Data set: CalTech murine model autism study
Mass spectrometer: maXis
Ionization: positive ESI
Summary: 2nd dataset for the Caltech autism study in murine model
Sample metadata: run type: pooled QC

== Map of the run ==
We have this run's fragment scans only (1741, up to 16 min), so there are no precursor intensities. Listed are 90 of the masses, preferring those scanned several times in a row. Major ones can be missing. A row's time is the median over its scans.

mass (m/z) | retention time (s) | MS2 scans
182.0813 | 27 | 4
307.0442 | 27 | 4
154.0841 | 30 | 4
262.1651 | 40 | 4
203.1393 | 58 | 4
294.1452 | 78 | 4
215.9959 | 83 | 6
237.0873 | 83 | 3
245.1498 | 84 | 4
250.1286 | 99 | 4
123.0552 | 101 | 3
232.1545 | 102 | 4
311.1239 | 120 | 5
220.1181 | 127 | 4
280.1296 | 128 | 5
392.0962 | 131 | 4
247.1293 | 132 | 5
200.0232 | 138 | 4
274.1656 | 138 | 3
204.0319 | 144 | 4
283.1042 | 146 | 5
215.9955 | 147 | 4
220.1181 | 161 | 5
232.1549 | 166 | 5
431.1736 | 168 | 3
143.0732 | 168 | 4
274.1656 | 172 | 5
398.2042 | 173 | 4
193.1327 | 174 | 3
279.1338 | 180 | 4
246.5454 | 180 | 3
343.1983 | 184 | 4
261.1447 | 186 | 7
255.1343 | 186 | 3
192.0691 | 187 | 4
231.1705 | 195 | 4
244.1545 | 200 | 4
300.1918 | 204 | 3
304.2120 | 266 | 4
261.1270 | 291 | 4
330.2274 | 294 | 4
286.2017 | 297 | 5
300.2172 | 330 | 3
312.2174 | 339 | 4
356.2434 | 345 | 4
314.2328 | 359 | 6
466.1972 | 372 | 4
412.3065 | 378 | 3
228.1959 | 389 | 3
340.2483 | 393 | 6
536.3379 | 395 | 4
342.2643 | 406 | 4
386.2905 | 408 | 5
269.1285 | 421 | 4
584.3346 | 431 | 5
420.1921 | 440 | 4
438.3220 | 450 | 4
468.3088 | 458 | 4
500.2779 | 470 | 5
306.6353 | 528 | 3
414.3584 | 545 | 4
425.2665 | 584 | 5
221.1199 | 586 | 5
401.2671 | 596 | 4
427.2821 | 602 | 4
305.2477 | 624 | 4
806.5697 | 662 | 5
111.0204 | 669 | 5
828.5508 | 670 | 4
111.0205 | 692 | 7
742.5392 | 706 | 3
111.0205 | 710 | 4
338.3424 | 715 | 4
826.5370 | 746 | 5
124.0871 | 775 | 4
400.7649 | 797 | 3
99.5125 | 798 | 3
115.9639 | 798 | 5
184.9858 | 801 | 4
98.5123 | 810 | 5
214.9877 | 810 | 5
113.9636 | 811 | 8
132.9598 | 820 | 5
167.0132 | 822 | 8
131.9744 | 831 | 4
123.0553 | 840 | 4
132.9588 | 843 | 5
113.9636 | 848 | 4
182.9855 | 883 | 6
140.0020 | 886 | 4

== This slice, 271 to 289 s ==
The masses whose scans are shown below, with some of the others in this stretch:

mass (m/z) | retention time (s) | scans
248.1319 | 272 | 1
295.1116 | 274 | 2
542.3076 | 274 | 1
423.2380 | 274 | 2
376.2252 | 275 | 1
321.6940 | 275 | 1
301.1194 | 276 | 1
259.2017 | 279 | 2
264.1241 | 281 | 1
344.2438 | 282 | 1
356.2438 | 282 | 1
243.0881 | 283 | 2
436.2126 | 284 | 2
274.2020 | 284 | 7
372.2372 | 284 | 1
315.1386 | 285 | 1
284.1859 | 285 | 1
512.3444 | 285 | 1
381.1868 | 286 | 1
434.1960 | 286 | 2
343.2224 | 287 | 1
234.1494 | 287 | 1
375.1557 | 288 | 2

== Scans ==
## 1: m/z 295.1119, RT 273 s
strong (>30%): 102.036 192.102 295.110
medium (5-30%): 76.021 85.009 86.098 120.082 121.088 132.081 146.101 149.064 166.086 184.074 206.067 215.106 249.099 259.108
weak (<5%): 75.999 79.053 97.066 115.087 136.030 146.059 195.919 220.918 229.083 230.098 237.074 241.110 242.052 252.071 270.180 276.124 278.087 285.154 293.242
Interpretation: Tentative composition C14H19N2O3S+. A better scan would help confirm this.

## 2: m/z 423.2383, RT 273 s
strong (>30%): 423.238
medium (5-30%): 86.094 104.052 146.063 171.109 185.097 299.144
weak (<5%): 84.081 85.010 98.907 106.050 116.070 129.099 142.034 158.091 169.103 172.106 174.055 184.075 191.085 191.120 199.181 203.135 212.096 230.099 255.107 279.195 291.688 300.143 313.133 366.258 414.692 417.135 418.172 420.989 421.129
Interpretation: Low-mass fragments fit 116.070 C5H10NO2+, 106.050 C3H8NO3+, 84.081 C5H10N+. Commonly read as 84.081 (lysine or pipecolate immonium), though other structures fit.

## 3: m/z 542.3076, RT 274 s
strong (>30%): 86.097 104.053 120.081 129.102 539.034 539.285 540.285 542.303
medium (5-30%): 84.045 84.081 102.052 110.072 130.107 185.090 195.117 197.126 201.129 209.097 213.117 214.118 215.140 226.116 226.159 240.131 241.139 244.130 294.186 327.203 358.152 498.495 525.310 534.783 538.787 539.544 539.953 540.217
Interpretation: Low-mass fragments fit 120.081 C8H10N+, 86.097 C5H12N+, 84.081 C5H10N+, 84.045 C4H6NO+. Commonly read as 120.081 (phenylalanine immonium), 86.097 (leucine or isoleucine immonium), 84.081 (lysine or pipecolate immonium), though other structures fit.

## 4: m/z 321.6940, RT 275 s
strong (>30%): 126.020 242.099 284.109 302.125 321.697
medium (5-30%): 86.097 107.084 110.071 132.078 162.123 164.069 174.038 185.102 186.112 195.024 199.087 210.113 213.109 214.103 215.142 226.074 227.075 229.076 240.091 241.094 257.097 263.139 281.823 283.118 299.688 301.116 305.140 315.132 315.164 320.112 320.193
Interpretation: Low-mass fragments fit 110.071 C5H8N3+, 86.097 C5H12N+. Commonly read as 110.071 (histidine immonium), 86.097 (leucine or isoleucine immonium), though other structures fit.

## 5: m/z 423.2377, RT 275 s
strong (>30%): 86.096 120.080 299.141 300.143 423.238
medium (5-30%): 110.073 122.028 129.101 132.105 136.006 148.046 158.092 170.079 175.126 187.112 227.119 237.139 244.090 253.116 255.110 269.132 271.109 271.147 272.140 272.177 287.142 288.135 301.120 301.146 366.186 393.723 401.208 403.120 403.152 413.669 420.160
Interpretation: Low-mass fragments fit 158.092 C6H12N3O2+, 86.096 C5H12N+. Commonly read as 86.096 (leucine or isoleucine immonium), though other structures fit.

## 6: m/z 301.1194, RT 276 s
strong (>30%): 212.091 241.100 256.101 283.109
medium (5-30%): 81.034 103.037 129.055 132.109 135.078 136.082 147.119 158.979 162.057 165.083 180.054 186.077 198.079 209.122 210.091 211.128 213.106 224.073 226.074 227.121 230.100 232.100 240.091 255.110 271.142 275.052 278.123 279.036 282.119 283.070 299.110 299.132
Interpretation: Tentative composition C16H17N2O4+. A better scan would help confirm this. Some main peaks are unassigned, so the spectrum may be mixed.

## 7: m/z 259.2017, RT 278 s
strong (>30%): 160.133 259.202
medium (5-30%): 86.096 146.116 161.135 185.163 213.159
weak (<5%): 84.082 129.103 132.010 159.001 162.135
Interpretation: Likely formula C13H26N2O3 ([M+H]+, ion C13H27N2O3+). A better scan would help confirm this. (p = 0.75).
Peak assignments:
86.096: C5H12N+
129.103: C6H13N2O+
160.133: C8H18NO2+ loss of C5H9NO
259.202: precursor

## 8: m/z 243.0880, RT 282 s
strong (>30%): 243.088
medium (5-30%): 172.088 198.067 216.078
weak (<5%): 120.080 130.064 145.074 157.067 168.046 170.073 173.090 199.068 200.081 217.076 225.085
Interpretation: lumichrome, C12H10N4O2, [M+H]+, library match (level 2). SMILES c12nc3cc(C)c(C)cc3nc1[nH]c(=O)[nH]c2=O.
Peak assignments:
172.088: C10H10N3+ loss of C2HNO2
198.067: C11H8N3O+ loss of CH3NO
200.081: C11H10N3O+ loss of HNCO
243.088: precursor

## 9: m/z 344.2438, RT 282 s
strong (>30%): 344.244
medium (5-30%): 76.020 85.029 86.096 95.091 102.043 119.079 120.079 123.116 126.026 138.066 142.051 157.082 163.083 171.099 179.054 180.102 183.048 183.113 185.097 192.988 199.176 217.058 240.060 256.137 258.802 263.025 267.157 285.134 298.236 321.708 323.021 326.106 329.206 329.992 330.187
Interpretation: Tentative composition C18H34NO5+.

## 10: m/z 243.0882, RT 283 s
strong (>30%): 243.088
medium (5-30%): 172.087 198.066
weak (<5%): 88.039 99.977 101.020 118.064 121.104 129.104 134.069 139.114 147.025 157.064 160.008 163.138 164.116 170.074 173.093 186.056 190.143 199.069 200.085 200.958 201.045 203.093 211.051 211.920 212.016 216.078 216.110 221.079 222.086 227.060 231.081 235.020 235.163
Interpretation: Tentatively lumichrome, Cc1cc2nc3[nH]c(=O)[nH]c(=O)c3nc2cc1C (C12H10N4O2, [M+H]+). (p = 0.56). Likely class: Pteridines and derivatives.
Candidates for C12H10N4O2 [M+H]+, with the chance of each:
0.56 lumichrome, Cc1cc2nc3[nH]c(=O)[nH]c(=O)c3nc2cc1C
0.10 9,10-dimethylbenzo[g]pteridine-2,4-dione, Cc1cccc2nc3c(=O)[nH]c(=O)nc-3n(C)c12
0.03 Cc1cccc(-n2cnc3c(=O)[nH]cnc32)c1O (in silico)
0.31 not listed
Peak assignments:
88.039: C3H6NO2+
172.087: C10H10N3+ loss of C2HNO2
186.056: C11H8NO2+ loss of CH3N3
198.066: C11H8N3O+ loss of CH3NO
216.078: C11H10N3O2+ loss of HCN
243.088: precursor

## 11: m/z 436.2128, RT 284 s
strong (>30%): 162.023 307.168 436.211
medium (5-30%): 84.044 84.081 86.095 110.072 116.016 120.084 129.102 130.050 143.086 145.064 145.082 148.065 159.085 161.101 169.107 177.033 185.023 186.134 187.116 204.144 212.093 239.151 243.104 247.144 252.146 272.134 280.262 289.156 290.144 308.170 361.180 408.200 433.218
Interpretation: [M+H]+ of C18H33N3O7S; probably Glutamyl-S-(C8H17O)-cysteinylglycine, CCCCCCCC(O)SCC(NC(=O)CCC(N)C(=O)O)C(=O)NCC(=O)O or a near isomer. (p = 0.74).
Candidates for C18H33N3O7S [M+H]+, with the chance of each:
0.12 Glutamyl-S-(C8H17O)-cysteinylglycine, CCCCCCCC(O)SCC(NC(=O)CCC(N)C(=O)O)C(=O)NCC(=O)O
0.07 CCC(O)CCCCCSCC(NC(=O)CCC(N)C(=O)O)C(=O)NCC(=O)O (in silico)
0.06 NC(CCC(=O)NC(CSCCCCCCCCO)C(=O)NCC(=O)O)C(=O)O (in silico)
0.75 not listed
Peak assignments:
84.044: C4H6NO+
84.081: C5H10N+
110.072: C5H8N3+
116.016: C4H6NOS+
120.084: C5H14NS+
129.102: C6H13N2O+
130.050: C5H8NO3+
143.086: C11H11+
145.064: C8H7N3+•
162.023: C5H8NO3S+
187.116: C10H19OS+
212.093: C10H14NO4+
239.151: C13H21NO3+•
243.104: C12H19O3S+
252.146: C13H20N2O3+•
272.134: C16H20N2S+•
289.156: C16H21N2O3+
290.144: C16H22N2OS+•
307.168: C13H27N2O4S+
361.180: C16H29N2O5S+ loss of C2H5NO2
436.211: precursor

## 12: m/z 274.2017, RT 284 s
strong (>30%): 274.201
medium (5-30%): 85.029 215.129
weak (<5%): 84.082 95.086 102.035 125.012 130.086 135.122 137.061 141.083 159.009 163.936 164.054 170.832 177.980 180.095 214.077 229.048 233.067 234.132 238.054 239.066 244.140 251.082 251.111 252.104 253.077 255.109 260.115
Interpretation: Tentative composition C14H28NO4+. (p = 0.80).
Peak assignments:
85.029: C4H5O2+
215.129: C11H19O4+ loss of C3H9N
274.201: precursor

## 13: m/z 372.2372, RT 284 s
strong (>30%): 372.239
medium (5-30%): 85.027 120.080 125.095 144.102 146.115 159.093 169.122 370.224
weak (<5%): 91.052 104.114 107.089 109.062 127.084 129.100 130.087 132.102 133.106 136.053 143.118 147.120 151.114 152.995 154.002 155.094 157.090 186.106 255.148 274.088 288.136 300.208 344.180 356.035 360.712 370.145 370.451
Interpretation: Level 3: CAR 12:2;O2 | C19H33NO6 | [M+H]+.
Peak assignments:
120.080: C8H10N+
125.095: C8H13O+
130.087: C6H12NO2+
132.102: C6H14NO2+
136.053: C8H8O2+•
144.102: C7H14NO2+
169.122: C10H17O2+
372.239: precursor

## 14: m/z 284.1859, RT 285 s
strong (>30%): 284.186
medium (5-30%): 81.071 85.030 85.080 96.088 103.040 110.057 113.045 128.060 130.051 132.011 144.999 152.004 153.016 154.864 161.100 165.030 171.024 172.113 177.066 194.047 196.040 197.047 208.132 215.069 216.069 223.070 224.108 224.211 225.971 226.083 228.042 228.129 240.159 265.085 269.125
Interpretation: Tentative composition C15H26NO4+. A better scan would help confirm this.

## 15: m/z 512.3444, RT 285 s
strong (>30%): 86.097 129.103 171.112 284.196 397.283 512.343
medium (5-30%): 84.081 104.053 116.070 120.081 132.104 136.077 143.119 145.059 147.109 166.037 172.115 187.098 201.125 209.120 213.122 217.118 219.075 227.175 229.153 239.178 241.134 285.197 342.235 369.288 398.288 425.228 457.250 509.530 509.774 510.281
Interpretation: Tentative composition C25H46N5O6+. (p = 0.64).
Candidates for C25H45N5O6 [M+H]+, with the chance of each:
0.06 CCC(C)C(NC(=O)C(CC(C)C)NC(=O)CN)C(=O)NC(CC(C)C)C(=O)N1CCCC1C(=O)O (in silico)
0.05 CC(C)CC(N)C(=O)NCC(=O)NC(CC(C)C)C(=O)NC(CC(C)C)C(=O)N1CCCC1C(=O)O
0.89 not listed
Peak assignments:
84.081: C5H10N+
86.097: C5H12N+
116.070: C5H10NO2+
120.081: C8H10N+
129.103: C6H13N2O+
136.077: C8H10NO+
171.112: C8H15N2O2+
187.098: C10H11N4+
217.118: C9H17N2O4+
241.134: C15H17N2O+
284.196: C14H26N3O3+
342.235: C12H32N5O6+
512.343: precursor

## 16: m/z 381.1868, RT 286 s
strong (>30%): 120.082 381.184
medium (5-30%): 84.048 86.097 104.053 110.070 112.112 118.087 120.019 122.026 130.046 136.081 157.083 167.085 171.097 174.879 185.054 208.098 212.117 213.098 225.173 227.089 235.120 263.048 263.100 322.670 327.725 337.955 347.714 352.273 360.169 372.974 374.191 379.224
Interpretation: Low-mass fragments fit 120.082 C8H10N+, 118.087 C5H12NO2+, 112.112 C7H14N+, 86.097 C5H12N+. Commonly read as 120.082 (phenylalanine immonium), though other structures fit.

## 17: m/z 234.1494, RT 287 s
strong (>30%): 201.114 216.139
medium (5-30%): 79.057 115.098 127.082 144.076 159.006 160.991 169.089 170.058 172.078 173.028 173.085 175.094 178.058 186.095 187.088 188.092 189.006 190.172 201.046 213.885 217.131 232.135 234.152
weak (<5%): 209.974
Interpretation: Tentative composition C14H20NO2+. The call may need more than this one scan.

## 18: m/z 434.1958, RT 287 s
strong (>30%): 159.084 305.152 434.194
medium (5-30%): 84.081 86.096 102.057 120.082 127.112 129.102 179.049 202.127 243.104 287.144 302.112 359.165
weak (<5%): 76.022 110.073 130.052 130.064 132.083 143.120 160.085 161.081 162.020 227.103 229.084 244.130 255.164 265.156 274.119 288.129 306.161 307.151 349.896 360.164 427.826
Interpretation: Likely formula C18H31N3O7S ([M+H]+, ion C18H32N3O7S+). (p = 0.92).
Candidates for C18H31N3O7S [M+H]+, with the chance of each:
0.19 CCCCCC(=O)CCSCC(NC(=O)CCC(N)C(=O)O)C(=O)NCC(=O)O (in silico)
0.81 not listed
Peak assignments:
76.022: C2H6NS+
84.081: C5H10N+
86.096: C5H12N+
127.112: C8H15O+
129.102: C6H13N2O+
130.052: C8H6N2+•
130.064: C9H8N+
159.084: C8H15OS+
161.081: C7H13O4+
227.103: C10H15N2O4+
244.130: C10H18N3O4+
265.156: C14H21N2O3+
287.144: C13H23N2O3S+
302.112: C12H18N2O7+•
305.152: C13H25N2O4S+
307.151: C12H23N2O7+
359.165: C16H27N2O5S+ loss of C2H5NO2
434.194: precursor

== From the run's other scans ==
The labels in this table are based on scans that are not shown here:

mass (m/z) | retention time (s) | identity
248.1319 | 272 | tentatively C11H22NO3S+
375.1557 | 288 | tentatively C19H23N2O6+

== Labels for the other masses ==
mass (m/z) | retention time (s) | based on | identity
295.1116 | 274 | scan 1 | tentatively C14H19N2O3S+
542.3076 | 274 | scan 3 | not assigned
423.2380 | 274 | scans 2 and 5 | not assigned
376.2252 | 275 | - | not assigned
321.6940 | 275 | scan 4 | not assigned
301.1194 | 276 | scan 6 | tentatively C16H17N2O4+ (the spectrum may be mixed)
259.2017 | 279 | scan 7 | probably C13H26N2O3 [M+H]+
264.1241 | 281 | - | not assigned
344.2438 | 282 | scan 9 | tentatively C18H34NO5+
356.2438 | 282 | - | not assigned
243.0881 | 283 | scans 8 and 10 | putatively lumichrome, C12H10N4O2 [M+H]+
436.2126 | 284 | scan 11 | likely Glutamyl-S-(C8H17O)-cysteinylglycine or an isomer, C18H33N3O7S [M+H]+
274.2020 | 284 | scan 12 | tentatively C14H28NO4+
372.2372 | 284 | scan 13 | CAR 12:2;O2, C19H33NO6 [M+H]+
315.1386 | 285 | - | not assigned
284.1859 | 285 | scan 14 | tentatively C15H26NO4+
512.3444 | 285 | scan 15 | tentatively C25H46N5O6+
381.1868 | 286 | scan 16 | not assigned
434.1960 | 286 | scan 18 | probably C18H31N3O7S [M+H]+
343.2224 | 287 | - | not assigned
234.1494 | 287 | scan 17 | tentatively C14H20NO2+